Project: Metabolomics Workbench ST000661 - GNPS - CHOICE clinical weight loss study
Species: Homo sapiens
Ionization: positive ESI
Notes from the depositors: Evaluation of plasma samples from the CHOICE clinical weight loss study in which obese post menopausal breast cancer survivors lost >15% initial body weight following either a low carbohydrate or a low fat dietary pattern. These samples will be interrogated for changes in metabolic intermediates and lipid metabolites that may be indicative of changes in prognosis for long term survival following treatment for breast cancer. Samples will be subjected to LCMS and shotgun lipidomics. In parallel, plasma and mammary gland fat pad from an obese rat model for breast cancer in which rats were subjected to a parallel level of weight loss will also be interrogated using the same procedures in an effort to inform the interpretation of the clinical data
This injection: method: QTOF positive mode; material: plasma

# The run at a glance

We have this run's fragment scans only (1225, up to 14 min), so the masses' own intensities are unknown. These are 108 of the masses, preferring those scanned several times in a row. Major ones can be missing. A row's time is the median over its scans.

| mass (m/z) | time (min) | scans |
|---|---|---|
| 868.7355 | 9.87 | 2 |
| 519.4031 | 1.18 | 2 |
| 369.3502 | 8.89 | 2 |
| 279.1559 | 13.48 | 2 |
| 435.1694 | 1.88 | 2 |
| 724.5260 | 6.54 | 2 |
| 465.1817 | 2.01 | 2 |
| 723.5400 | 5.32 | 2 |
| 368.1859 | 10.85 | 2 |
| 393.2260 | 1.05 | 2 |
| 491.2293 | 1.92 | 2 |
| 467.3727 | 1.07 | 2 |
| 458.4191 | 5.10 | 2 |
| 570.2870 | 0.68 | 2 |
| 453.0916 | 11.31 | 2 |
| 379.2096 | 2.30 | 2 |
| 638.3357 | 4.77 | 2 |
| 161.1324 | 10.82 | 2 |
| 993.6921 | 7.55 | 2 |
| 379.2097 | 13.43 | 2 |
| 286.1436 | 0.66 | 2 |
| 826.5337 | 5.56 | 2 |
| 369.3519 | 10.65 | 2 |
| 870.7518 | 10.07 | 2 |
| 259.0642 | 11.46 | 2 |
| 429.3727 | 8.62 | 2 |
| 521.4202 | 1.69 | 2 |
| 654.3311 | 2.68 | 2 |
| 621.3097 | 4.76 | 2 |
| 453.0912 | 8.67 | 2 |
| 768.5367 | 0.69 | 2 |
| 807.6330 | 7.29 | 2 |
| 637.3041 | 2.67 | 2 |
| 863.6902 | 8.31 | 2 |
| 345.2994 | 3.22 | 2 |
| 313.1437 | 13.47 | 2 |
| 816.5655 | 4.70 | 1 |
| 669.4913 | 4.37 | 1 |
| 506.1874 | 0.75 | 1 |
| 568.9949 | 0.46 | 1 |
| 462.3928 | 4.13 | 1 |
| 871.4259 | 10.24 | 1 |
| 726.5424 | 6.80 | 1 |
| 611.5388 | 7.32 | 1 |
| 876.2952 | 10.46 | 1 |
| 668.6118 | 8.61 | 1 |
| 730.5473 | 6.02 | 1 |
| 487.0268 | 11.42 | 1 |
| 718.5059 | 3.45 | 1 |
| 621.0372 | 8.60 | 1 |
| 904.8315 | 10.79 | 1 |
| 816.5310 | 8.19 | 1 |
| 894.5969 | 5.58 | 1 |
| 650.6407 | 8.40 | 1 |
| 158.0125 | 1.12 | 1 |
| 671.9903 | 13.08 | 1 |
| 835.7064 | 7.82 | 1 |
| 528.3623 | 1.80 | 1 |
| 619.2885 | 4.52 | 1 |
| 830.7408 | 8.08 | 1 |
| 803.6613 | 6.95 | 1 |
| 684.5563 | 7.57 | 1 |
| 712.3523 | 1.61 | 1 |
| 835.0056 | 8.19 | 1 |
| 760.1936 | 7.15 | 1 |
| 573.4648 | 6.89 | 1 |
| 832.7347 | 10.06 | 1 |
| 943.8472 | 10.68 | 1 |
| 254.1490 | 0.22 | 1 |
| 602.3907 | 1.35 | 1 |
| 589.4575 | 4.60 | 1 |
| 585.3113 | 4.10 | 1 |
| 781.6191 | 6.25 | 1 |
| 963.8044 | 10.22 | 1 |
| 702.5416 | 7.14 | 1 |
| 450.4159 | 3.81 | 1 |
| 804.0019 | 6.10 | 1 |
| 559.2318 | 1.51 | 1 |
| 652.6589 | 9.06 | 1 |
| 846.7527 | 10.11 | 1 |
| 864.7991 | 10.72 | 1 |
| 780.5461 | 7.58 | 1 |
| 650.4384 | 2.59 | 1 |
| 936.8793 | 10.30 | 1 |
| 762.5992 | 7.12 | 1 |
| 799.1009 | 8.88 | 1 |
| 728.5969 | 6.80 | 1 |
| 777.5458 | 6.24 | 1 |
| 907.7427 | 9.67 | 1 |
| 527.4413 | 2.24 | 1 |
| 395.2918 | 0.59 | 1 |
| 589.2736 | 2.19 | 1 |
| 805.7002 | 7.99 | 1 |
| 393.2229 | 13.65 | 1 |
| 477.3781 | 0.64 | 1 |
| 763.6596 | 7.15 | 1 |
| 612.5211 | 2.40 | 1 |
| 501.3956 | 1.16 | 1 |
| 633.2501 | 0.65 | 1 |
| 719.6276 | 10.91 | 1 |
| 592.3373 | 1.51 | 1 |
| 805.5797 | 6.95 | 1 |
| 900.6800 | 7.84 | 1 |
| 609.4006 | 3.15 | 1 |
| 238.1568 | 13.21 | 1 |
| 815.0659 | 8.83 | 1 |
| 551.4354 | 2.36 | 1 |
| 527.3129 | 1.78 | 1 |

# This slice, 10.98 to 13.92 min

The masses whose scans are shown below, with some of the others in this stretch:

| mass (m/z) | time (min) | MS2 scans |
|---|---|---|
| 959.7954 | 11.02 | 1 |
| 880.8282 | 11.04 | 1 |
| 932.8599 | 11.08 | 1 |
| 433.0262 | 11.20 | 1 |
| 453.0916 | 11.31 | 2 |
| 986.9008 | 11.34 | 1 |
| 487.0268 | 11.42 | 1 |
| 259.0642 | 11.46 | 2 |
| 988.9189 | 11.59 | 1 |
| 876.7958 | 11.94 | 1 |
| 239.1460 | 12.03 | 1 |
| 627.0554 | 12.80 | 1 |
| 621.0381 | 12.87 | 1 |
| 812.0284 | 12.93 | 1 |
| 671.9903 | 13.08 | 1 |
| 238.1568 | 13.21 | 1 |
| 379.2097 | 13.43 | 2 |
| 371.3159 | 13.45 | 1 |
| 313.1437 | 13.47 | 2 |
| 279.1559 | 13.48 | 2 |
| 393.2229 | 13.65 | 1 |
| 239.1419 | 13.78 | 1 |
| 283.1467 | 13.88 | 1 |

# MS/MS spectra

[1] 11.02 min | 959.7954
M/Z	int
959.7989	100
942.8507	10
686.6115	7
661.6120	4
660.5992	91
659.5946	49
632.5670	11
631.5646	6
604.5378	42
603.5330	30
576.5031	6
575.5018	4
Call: Tentative composition C61H108NaO6+. Another ion of the same compound would help confirm this.

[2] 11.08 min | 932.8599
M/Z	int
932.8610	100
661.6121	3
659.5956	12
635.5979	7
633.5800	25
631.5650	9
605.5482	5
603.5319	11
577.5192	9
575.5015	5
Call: Lipid: TG 56:2 (C59H110O6, [M+NH4]+).
Peak formulas, by exact mass:
575.5015 C37H67O4+
577.5192 C37H69O4+
605.5482 C39H73O4+
631.5650 C41H75O4+
633.5800 C41H77O4+
635.5979 C41H79O4+
659.5956 C43H79O4+
661.6121 C43H81O4+
932.8610 precursor

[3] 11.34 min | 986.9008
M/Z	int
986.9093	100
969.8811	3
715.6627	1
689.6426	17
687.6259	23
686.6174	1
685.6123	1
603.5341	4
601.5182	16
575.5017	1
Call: Tentative composition C63H120NO6+.
Peak formulas, by exact mass:
575.5017 C37H67O4+
601.5182 C39H69O4+
603.5341 C39H71O4+
685.6123 C45H81O4+
687.6259 C45H83O4+
689.6426 C45H85O4+
715.6627 C47H87O4+
969.8811 C63H117O6+ loss of NH3
986.9093 precursor

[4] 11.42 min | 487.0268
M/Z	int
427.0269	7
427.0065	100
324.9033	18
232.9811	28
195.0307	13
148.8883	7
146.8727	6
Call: Candidate ion formulas, none certain: C12H17N4O13P2+ 0.15. Losses from the precursor: C2H4O2 to 427.0065.

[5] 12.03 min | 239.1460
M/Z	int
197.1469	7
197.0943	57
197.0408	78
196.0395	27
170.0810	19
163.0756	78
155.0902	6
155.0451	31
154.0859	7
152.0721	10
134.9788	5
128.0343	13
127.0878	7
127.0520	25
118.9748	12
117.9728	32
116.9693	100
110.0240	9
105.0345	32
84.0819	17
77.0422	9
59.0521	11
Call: Unassigned.

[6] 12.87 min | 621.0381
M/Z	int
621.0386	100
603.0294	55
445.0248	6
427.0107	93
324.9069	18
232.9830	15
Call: Formula only (level 4): ion C17H21BrF3N6O11+; adduct uncertain.
Peak formulas, by exact mass:
603.0294 C17H19BrF3N6O10+ loss of H2O
621.0386 precursor

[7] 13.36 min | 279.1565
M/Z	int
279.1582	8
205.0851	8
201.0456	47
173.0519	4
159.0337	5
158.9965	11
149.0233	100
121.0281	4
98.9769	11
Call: Probably not a sample metabolite as such: calcium adduct ion, CaC10H27N2O4+.

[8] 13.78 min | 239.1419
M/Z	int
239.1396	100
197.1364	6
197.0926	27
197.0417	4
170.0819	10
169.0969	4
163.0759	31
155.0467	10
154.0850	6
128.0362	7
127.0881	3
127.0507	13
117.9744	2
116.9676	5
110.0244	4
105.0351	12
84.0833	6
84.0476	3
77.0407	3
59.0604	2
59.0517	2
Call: Small ions: 59.0604 C2H7N2+.

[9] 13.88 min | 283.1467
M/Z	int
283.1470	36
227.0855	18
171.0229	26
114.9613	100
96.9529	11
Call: C12H28O3PS+; most likely C12H27O3PS as [M+H]+. No structure assigned.
Peak formulas, by exact mass:
114.9613 H4O3PS+ loss of C12H24
227.0855 C8H20O3PS+ loss of C4H8
283.1470 precursor
Structure candidates for C12H27O3PS [M+H]+, most likely first:
CCCCOP(=S)(OCCCC)OCCCC, p=0.12
1-[butoxy(butylsulfanyl)phosphoryl]oxybutane, CCCCOP(=O)(OCCCC)SCCCC, p=0.10
CC(C)COP(=O)(OCC(C)C)SCC(C)C, p=0.05
other, p=0.73

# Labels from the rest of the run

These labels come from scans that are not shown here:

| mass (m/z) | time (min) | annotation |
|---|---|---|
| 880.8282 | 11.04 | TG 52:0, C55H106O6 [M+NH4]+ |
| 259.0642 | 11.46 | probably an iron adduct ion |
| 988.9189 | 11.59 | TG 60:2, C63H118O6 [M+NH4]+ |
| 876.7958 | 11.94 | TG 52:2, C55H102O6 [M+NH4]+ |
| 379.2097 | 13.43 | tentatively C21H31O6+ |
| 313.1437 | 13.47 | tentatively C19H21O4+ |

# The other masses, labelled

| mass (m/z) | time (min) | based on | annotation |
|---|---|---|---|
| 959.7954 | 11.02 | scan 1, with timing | tentatively C61H108NaO6+, though it may just be [M+2Na-H]+ of the molecule that gives 932.8599 (TG 56:2) |
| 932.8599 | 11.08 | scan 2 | TG 56:2, C59H110O6 [M+NH4]+ |
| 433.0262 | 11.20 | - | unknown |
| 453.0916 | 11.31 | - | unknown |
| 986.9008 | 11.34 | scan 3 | tentatively C63H120NO6+ |
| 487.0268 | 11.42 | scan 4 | unknown |
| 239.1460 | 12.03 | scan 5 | unknown |
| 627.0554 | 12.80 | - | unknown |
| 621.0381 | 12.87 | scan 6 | C17H21BrF3N6O11+ |
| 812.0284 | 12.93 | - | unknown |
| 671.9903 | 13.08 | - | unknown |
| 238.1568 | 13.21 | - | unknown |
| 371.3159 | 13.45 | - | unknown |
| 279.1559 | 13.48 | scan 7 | probably a calcium adduct ion |
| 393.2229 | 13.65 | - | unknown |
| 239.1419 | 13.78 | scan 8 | unknown |
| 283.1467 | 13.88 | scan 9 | probably C12H27O3PS [M+H]+ |